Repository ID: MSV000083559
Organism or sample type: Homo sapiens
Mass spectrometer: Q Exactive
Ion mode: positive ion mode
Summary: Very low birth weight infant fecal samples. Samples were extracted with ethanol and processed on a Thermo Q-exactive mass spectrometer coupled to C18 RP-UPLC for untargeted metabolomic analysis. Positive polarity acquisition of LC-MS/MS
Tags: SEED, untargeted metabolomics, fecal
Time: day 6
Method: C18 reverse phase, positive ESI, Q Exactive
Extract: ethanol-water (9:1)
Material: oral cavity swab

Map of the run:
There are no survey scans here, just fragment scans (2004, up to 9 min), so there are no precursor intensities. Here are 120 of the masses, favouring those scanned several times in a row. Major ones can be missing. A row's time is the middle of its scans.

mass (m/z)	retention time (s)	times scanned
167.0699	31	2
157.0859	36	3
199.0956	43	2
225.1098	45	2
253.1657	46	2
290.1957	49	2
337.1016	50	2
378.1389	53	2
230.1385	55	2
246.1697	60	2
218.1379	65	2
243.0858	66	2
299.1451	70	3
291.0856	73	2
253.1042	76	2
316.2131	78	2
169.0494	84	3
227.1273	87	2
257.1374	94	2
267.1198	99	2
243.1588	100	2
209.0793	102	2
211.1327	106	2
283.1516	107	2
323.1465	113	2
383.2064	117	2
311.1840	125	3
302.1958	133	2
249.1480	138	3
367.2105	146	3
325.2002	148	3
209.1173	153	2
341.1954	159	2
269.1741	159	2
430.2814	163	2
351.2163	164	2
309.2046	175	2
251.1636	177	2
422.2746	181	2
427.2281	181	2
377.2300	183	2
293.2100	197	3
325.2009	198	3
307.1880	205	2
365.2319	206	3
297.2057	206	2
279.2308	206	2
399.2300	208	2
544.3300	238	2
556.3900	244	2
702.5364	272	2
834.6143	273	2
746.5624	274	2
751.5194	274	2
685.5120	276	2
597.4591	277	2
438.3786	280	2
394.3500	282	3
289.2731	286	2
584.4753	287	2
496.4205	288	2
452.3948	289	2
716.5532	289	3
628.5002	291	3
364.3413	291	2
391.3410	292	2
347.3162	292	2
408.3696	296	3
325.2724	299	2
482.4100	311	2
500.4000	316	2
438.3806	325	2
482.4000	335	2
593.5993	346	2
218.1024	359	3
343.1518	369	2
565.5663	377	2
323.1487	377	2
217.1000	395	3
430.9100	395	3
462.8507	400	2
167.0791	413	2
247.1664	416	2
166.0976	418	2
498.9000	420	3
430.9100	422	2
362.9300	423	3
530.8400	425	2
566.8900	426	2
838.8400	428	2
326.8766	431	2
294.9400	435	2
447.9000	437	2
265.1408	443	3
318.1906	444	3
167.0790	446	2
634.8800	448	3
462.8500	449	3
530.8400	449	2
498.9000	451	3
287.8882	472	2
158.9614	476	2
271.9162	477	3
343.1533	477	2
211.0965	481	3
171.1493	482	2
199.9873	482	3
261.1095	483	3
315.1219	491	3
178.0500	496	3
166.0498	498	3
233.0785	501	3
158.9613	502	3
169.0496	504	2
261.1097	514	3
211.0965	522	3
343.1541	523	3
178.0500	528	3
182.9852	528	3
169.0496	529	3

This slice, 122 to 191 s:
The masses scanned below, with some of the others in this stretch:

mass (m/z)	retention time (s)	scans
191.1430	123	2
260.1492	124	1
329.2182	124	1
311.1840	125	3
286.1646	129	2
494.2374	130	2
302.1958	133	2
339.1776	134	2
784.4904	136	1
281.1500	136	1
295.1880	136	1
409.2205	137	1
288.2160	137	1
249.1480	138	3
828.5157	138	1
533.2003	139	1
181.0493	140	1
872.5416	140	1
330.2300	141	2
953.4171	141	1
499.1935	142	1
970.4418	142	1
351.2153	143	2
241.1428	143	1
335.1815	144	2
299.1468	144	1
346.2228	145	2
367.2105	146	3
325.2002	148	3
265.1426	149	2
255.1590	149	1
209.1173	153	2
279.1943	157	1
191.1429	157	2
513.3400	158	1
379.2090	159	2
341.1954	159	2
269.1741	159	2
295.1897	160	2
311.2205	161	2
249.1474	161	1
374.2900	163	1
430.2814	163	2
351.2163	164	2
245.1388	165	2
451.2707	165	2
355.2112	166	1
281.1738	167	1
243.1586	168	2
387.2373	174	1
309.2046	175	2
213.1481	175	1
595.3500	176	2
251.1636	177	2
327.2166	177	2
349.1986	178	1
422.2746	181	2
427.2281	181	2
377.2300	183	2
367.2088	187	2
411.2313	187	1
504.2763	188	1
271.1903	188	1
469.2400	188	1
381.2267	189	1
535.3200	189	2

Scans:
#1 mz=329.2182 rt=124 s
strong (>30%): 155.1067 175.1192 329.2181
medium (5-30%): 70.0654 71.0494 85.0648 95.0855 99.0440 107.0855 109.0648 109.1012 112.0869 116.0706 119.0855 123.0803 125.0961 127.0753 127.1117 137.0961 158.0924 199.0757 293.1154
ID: Ion C15H29N4O4+, likely [M+H]+ of C15H28N4O4; structure open. Confidence 0.93.
Assigned peaks:
329.2181: precursor
175.1192: C6H15N4O2+
158.0924: C6H12N3O2+
155.1067: C9H15O2+
137.0961: C9H13O+
127.1117: C8H15O+
127.0753: C7H11O2+
119.0855: C9H11+
116.0706: C5H10NO2+
112.0869: C5H10N3+
109.1012: C8H13+
109.0648: C7H9O+
107.0855: C8H11+
99.0440: C5H7O2+
95.0855: C7H11+
85.0648: C5H9O+
71.0494: C4H7O+
70.0654: C4H8N+

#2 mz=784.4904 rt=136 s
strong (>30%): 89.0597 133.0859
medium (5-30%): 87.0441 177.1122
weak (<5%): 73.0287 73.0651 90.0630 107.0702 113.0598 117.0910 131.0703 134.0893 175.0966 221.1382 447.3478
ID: Likely HO-PEG17-OH, OCCOCCOCCOCCOCCOCCOCCOCCOCCOCCOCCOCCOCCOCCOCCOCCOCCO (C34H70O18, [M+NH4]+). Confidence 0.87.
Ranked candidates for C34H70O18 [M+NH4]+:
HO-PEG17-OH, OCCOCCOCCOCCOCCOCCOCCOCCOCCOCCOCCOCCOCCOCCOCCOCCOCCO: 0.87
something else: 0.13
Assigned peaks:
177.1122: C8H17O4+ from *CCOCCOCCOCCO
133.0859: C6H13O3+ from *CCOCCOCCO
131.0703: C6H11O3+
89.0597: C4H9O2+ from *CCOCCO
87.0441: C4H7O2+

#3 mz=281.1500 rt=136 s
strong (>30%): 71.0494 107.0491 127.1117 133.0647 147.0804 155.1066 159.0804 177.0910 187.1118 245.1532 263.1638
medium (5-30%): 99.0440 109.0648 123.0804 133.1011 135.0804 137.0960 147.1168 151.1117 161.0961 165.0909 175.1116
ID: Fragments with one fitting formula: 147.1168 C11H15+, 133.1011 C10H13+, 71.0494 C4H7O+. No formula scored well. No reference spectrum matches.

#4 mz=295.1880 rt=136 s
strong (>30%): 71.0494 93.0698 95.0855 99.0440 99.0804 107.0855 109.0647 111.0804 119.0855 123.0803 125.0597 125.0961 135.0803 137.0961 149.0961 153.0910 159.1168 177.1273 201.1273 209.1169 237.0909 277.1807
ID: Ion C17H27O4+, likely [M+H]+ of C17H26O4; structure open. Confidence 0.81.
Assigned peaks:
277.1807: C17H25O3+
209.1169: C12H17O3+
201.1273: C14H17O+
177.1273: C12H17O+
159.1168: C12H15+
153.0910: C9H13O2+
149.0961: C10H13O+
137.0961: C9H13O+
125.0597: C7H9O2+
119.0855: C9H11+
111.0804: C7H11O+
109.0647: C7H9O+
107.0855: C8H11+
99.0804: C6H11O+
99.0440: C5H7O2+
95.0855: C7H11+
93.0698: C7H9+
71.0494: C4H7O+

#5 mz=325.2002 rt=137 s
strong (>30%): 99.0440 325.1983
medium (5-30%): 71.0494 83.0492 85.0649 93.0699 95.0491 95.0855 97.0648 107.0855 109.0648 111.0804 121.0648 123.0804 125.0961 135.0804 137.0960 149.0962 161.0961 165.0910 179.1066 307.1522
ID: Tentative formulas, best first: C18H29O5+, score 0.86. Assuming C18H29O5+: fragments: 179.1066 C11H15O2+, 165.0910 C10H13O2+, 161.0961 C11H13O+, 149.0962 C10H13O+, 137.0960 C9H13O+, 121.0648 C8H9O+, 111.0804 C7H11O+, 109.0648 C7H9O+, 107.0855 C8H11+, 99.0440 C5H7O2+, 97.0648 C6H9O+, 95.0855 C7H11+, 95.0491 C6H7O+, 93.0699 C7H9+, 85.0649 C5H9O+, 83.0492 C5H7O+, 71.0494 C4H7O+. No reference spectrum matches.

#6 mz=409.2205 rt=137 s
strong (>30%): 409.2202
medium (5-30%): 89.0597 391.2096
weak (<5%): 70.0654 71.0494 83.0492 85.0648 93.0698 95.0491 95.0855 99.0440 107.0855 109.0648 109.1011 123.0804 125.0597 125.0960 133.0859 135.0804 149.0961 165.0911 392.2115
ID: Mass differences fit H2O to 391.2096. Fragments with one fitting formula: 109.1011 C8H13+, 107.0855 C8H11+, 95.0855 C7H11+, 93.0698 C7H9+, 89.0597 C4H9O2+, 71.0494 C4H7O+, 70.0654 C4H8N+. Possible markers: 89.0597 (polyethylene glycol unit), 70.0654 (proline immonium). No formula scored well. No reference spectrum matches.

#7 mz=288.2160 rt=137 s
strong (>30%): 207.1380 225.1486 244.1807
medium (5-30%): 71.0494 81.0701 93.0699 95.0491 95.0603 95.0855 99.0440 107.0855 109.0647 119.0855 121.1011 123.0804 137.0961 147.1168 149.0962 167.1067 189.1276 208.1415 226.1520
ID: Ion C15H30NO4+, likely [M+NH4]+ of C15H26O4; structure open. Confidence 0.80.
Assigned peaks:
225.1486: C13H21O3+
207.1380: C13H19O2+
189.1276: C13H17O+
149.0962: C10H13O+
147.1168: C11H15+
137.0961: C9H13O+
119.0855: C9H11+
109.0647: C7H9O+
107.0855: C8H11+
99.0440: C5H7O2+
95.0855: C7H11+
95.0491: C6H7O+
93.0699: C7H9+
81.0701: C6H9+
71.0494: C4H7O+

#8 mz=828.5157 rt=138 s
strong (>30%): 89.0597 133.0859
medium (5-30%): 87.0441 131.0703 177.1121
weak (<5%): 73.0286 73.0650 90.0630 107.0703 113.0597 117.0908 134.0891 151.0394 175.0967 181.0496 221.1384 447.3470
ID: Likely OCCOCCOCCOCCOCCOCCOCCOCCOCCOCCOCCOCCOCCOCCOCCOCCOCCOCCO (C36H74O19, [M+NH4]+). Confidence 0.70.
Ranked candidates for C36H74O19 [M+NH4]+:
OCCOCCOCCOCCOCCOCCOCCOCCOCCOCCOCCOCCOCCOCCOCCOCCOCCOCCO: 0.70
something else: 0.30
Assigned peaks:
177.1121: C8H17O4+ from *CCOCCOCCOCCO
133.0859: C6H13O3+ from *CCOCCOCCO
131.0703: C6H11O3+
89.0597: C4H9O2+ from *CCOCCO
87.0441: C4H7O2+

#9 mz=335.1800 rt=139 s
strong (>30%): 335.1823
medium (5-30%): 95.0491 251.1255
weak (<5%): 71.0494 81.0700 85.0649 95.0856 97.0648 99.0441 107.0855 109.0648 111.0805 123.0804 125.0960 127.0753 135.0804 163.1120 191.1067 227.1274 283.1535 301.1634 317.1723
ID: Fragments with one fitting formula: 163.1120 C11H15O+, 107.0855 C8H11+, 95.0856 C7H11+, 81.0700 C6H9+, 71.0494 C4H7O+. No formula scored well. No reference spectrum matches.

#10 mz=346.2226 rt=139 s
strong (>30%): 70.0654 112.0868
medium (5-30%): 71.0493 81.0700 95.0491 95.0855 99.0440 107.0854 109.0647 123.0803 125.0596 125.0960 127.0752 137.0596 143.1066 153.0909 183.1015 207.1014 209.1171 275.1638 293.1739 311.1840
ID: Best ion formula, uncertain: C17H32NO6+. A better scan would help confirm this. Confidence 0.79.
Assigned peaks:
311.1840: C17H27O5+
293.1739: C17H25O4+
275.1638: C17H23O3+
183.1015: C10H15O3+
153.0909: C9H13O2+
143.1066: C8H15O2+
137.0596: C8H9O2+
127.0752: C7H11O2+
125.0596: C7H9O2+
109.0647: C7H9O+
107.0854: C8H11+
99.0440: C5H7O2+
95.0855: C7H11+
95.0491: C6H7O+
81.0700: C6H9+
71.0493: C4H7O+

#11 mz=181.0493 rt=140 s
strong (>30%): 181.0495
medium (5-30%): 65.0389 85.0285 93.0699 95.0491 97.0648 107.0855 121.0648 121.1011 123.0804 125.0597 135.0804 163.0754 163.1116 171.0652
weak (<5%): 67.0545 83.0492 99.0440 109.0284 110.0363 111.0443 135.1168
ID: Tentatively Syringic acid, COc1cc(C(=O)O)cc(OC)c1O (C9H10O5, [M+H-H2O]+). Confidence 0.55.
Ranked candidates for C9H10O5 [M+H-H2O]+:
Syringic acid, COc1cc(C(=O)O)cc(OC)c1O: 0.55
3-Hydroxy-4,5-dimethoxybenzoic acid, COc1cc(C(=O)O)cc(O)c1OC: 0.05
something else: 0.40
Assigned peaks:
181.0495: precursor
125.0597: C7H9O2+
111.0443: C6H7O2+
110.0363: C6H6O2+•
109.0284: C6H5O2+
99.0440: C5H7O2+
97.0648: C6H9O+
95.0491: C6H7O+
93.0699: C7H9+
85.0285: C4H5O2+
83.0492: C5H7O+
67.0545: C5H7+
65.0389: C5H5+

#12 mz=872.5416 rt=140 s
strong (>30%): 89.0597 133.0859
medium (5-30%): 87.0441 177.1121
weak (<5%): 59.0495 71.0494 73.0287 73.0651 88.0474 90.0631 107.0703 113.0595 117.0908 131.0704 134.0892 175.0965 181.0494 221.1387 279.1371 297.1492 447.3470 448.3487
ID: Likely OCCOCCOCCOCCOCCOCCOCCOCCOCCOCCOCCOCCOCCOCCOCCOCCOCCOCCOCCO (C38H78O20, [M+NH4]+). Confidence 0.73.
Ranked candidates for C38H78O20 [M+NH4]+:
OCCOCCOCCOCCOCCOCCOCCOCCOCCOCCOCCOCCOCCOCCOCCOCCOCCOCCOCCO: 0.73
something else: 0.27
Assigned peaks:
177.1121: C8H17O4+ from *CCOCCOCCOCCO
175.0965: C8H15O4+
133.0859: C6H13O3+ from *CCOCCOCCO
131.0704: C6H11O3+
89.0597: C4H9O2+ from *CCOCCO
87.0441: C4H7O2+

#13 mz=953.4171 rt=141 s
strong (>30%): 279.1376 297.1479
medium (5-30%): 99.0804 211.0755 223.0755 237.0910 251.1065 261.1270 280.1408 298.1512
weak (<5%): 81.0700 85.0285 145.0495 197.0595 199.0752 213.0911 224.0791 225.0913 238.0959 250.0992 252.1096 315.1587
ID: Best ion formula, uncertain: C50H65O18+. Confidence 0.88.
Ranked candidates for C25H32O9 [2M+H]+:
OCC1OC(OC2CCc3ccc(O)c(c3)-c3cc(ccc3O)CCC(O)C2)C(O)C(O)C1O: 0.24
something else: 0.76
Assigned peaks:
297.1479: C19H21O3+
279.1376: C19H19O2+
261.1270: C19H17O+
251.1065: C17H15O2+
237.0910: C16H13O2+
223.0755: C15H11O2+
211.0755: C14H11O2+
99.0804: C6H11O+
85.0285: C4H5O2+

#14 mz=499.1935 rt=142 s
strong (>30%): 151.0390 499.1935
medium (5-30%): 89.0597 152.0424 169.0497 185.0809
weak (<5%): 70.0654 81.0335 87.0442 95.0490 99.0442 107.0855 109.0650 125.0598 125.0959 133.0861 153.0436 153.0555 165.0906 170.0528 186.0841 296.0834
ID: Ion C25H32NaO9+, likely [M+Na]+ of C25H32O9; structure open. This ion alone may not settle the call. Confidence 0.84.
Assigned peaks:
499.1935: precursor
185.0809: C9H13O4+
169.0497: C8H9O4+
165.0906: C10H13O2+
153.0555: C8H9O3+
151.0390: C8H7O3+
133.0861: C6H13O3+
125.0598: C7H9O2+
109.0650: C7H9O+
107.0855: C8H11+
99.0442: C5H7O2+
95.0490: C6H7O+
89.0597: C4H9O2+
87.0442: C4H7O2+
81.0335: C5H5O+

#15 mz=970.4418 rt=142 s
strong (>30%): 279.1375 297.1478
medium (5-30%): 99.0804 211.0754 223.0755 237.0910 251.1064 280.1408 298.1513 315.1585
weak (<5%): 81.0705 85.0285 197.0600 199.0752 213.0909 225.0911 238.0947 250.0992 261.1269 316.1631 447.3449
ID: Ion C50H68NO18+, likely [2M+NH4]+ of C25H32O9; structure open. This ion alone may not settle the call. Confidence 0.90.
Assigned peaks:
315.1585: C19H23O4+
297.1478: C19H21O3+
279.1375: C19H19O2+
261.1269: C19H17O+
251.1064: C17H15O2+
237.0910: C16H13O2+
223.0755: C15H11O2+
211.0754: C14H11O2+
99.0804: C6H11O+

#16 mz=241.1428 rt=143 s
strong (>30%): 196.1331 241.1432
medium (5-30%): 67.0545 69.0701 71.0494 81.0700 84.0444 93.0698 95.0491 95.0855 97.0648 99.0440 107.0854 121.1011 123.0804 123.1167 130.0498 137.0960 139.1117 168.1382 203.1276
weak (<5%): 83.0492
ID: Best ion formula, uncertain: C13H21O4+. Some main peaks are unassigned, so the spectrum may be mixed.

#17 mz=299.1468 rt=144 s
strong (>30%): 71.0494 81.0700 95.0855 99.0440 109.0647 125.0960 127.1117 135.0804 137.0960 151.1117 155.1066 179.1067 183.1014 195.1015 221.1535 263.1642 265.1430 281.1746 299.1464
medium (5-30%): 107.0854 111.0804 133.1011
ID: Fragments with one fitting formula: 133.1011 C10H13+, 107.0854 C8H11+, 95.0855 C7H11+, 81.0700 C6H9+, 71.0494 C4H7O+. No formula scored well. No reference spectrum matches.

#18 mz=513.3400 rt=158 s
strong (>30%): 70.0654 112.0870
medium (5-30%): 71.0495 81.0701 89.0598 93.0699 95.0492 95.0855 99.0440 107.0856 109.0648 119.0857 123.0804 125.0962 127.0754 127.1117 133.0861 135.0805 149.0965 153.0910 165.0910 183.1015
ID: Fragments with one fitting formula: 149.0965 C10H13O+, 133.0861 C6H13O3+, 119.0857 C9H11+, 107.0856 C8H11+, 95.0855 C7H11+, 93.0699 C7H9+, 89.0598 C4H9O2+, 81.0701 C6H9+, 71.0495 C4H7O+, 70.0654 C4H8N+. Possible markers: 133.0861 (polyethylene glycol unit), 89.0598 (polyethylene glycol unit), 70.0654 (proline immonium). No formula scored well. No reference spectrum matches.

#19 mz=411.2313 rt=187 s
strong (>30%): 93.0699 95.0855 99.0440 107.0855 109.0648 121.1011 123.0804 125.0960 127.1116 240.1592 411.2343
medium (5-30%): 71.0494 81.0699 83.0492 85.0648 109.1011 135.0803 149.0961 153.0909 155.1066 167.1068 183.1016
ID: Fragments with one fitting formula: 109.1011 C8H13+, 107.0855 C8H11+, 95.0855 C7H11+, 93.0699 C7H9+, 81.0699 C6H9+, 71.0494 C4H7O+. Tentative formulas, best first: C29H31O2+, score 0.49; C21H35N2O4S+, score 0.23. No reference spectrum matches.

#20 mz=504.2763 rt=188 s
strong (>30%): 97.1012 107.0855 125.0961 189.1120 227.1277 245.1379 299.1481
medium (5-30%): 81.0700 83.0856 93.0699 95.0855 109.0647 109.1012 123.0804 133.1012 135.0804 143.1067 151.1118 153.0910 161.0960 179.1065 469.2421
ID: Fragments with one fitting formula: 133.1012 C10H13+, 109.1012 C8H13+, 107.0855 C8H11+, 97.1012 C7H13+, 95.0855 C7H11+, 93.0699 C7H9+, 83.0856 C6H11+, 81.0700 C6H9+. Tentative formulas, best first: C28H42NO5S+, score 0.34. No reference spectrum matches.

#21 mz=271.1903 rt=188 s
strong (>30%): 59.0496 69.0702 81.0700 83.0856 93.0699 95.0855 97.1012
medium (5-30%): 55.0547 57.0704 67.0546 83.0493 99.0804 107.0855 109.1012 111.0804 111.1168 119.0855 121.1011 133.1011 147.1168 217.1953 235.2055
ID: Ion C15H27O4+, likely [M+H]+ of C15H26O4; structure open. Confidence 0.91.
Assigned peaks:
147.1168: C11H15+
133.1011: C10H13+
119.0855: C9H11+
111.1168: C8H15+
111.0804: C7H11O+
109.1012: C8H13+
107.0855: C8H11+
99.0804: C6H11O+
97.1012: C7H13+
95.0855: C7H11+
93.0699: C7H9+
83.0856: C6H11+
83.0493: C5H7O+
81.0700: C6H9+
69.0702: C5H9+
67.0546: C5H7+
59.0496: C3H7O+
57.0704: C4H9+
55.0547: C4H7+

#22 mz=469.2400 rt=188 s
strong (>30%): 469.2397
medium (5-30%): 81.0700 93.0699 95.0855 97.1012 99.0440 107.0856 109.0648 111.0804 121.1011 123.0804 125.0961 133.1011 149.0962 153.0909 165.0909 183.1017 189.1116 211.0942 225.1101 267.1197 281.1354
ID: Ion C22H38NaO9+, likely [M+Na]+ of C22H38O9; structure open. A better scan would help confirm this. Confidence 0.85.
Assigned peaks:
469.2397: precursor
281.1354: C13H22NaO5+
267.1197: C12H20NaO5+
225.1101: C10H18NaO4+
211.0942: C9H16NaO4+
189.1116: C9H17O4+
183.1017: C10H15O3+
165.0909: C10H13O2+
153.0909: C9H13O2+
149.0962: C10H13O+
133.1011: C10H13+
111.0804: C7H11O+
109.0648: C7H9O+
107.0856: C8H11+
99.0440: C5H7O2+
97.1012: C7H13+
95.0855: C7H11+
93.0699: C7H9+
81.0700: C6H9+

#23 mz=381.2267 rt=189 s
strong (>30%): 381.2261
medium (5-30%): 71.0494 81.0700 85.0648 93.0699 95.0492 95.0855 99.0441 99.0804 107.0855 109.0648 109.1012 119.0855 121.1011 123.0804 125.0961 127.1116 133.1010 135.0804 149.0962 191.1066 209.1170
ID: Best ion formula, uncertain: C21H33O6+. Confidence 0.64.
Assigned peaks:
381.2261: precursor
209.1170: C12H17O3+
191.1066: C12H15O2+
149.0962: C10H13O+
133.1010: C10H13+
127.1116: C8H15O+
119.0855: C9H11+
109.1012: C8H13+
109.0648: C7H9O+
107.0855: C8H11+
99.0804: C6H11O+
99.0441: C5H7O2+
95.0855: C7H11+
95.0492: C6H7O+
93.0699: C7H9+
85.0648: C5H9O+
81.0700: C6H9+
71.0494: C4H7O+

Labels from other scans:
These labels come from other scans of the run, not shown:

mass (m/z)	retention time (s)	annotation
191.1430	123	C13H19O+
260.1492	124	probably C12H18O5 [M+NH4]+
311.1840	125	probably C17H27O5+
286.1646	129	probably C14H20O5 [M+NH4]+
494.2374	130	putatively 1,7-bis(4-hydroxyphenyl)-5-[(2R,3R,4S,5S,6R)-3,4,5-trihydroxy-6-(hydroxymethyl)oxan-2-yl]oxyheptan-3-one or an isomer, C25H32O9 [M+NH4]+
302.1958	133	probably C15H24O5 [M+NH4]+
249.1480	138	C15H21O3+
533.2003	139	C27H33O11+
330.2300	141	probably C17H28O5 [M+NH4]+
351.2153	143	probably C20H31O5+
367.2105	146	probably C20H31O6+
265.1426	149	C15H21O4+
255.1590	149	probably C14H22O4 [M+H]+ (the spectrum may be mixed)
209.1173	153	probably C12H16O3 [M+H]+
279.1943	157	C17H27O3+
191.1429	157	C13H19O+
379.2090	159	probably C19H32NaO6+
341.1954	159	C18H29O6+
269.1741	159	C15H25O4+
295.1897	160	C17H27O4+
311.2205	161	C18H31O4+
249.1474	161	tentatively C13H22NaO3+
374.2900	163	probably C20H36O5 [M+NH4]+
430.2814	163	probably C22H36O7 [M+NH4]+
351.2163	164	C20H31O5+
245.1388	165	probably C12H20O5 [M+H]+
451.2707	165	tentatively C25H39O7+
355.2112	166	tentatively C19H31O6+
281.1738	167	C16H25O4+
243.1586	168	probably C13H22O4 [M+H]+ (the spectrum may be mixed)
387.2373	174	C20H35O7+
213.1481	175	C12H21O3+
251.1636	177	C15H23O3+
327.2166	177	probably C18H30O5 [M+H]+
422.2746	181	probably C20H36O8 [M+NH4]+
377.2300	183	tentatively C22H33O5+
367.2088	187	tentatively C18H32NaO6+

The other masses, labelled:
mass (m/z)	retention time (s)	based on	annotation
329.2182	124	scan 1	probably C15H28N4O4 [M+H]+
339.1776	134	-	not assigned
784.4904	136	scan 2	likely HO-PEG17-OH, C34H70O18 [M+NH4]+, usually a lab contaminant
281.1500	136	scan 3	not assigned
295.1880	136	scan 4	probably C17H26O4 [M+H]+
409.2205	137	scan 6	not assigned
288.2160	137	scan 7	probably C15H26O4 [M+NH4]+
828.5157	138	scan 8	likely OCCOCCOCCOCCOCCOCCOCCOCCOCCOCCOCCOCCOCCOCCOCCOCCOCCOCCO, C36H74O19 [M+NH4]+, usually a lab contaminant
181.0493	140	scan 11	tentatively Syringic acid, C9H10O5 [M+H-H2O]+
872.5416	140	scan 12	likely OCCOCCOCCOCCOCCOCCOCCOCCOCCOCCOCCOCCOCCOCCOCCOCCOCCOCCOCCO, C38H78O20 [M+NH4]+, usually a lab contaminant
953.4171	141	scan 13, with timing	probably [2M+H]+ of the molecule that gives 970.4418 (C25H32O9)
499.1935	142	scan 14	probably C25H32O9 [M+Na]+
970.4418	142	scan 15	probably C25H32O9 [2M+NH4]+
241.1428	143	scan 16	tentatively C13H21O4+ (the spectrum may be mixed)
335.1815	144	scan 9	not assigned
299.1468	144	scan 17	not assigned
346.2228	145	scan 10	tentatively C17H32NO6+
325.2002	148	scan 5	not assigned
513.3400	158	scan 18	not assigned
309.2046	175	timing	probably [M+H-H2O]+ of the molecule that gives 327.2166 (C18H30O5)
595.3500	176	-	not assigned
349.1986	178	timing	probably [M+Na]+ of the molecule that gives 327.2166 (C18H30O5)
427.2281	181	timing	probably [M+Na]+ of the molecule that gives 422.2746 (C20H36O8)
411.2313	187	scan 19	not assigned
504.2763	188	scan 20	not assigned
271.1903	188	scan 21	probably C15H26O4 [M+H]+
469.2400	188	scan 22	probably C22H38O9 [M+Na]+
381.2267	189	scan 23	tentatively C21H33O6+
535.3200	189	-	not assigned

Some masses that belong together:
- At 142 s, 2 masses probably come from one molecule, C25H32O9: 970.4418 [2M+NH4]+ and 953.4171 [2M+H]+.
- At 177 s, 3 masses probably come from one molecule, C18H30O5: 327.2166 [M+H]+, 349.1986 [M+Na]+ and 309.2046 [M+H-H2O]+.
- At 181 s, 2 masses probably come from one molecule, C20H36O8: 422.2746 [M+NH4]+ and 427.2281 [M+Na]+.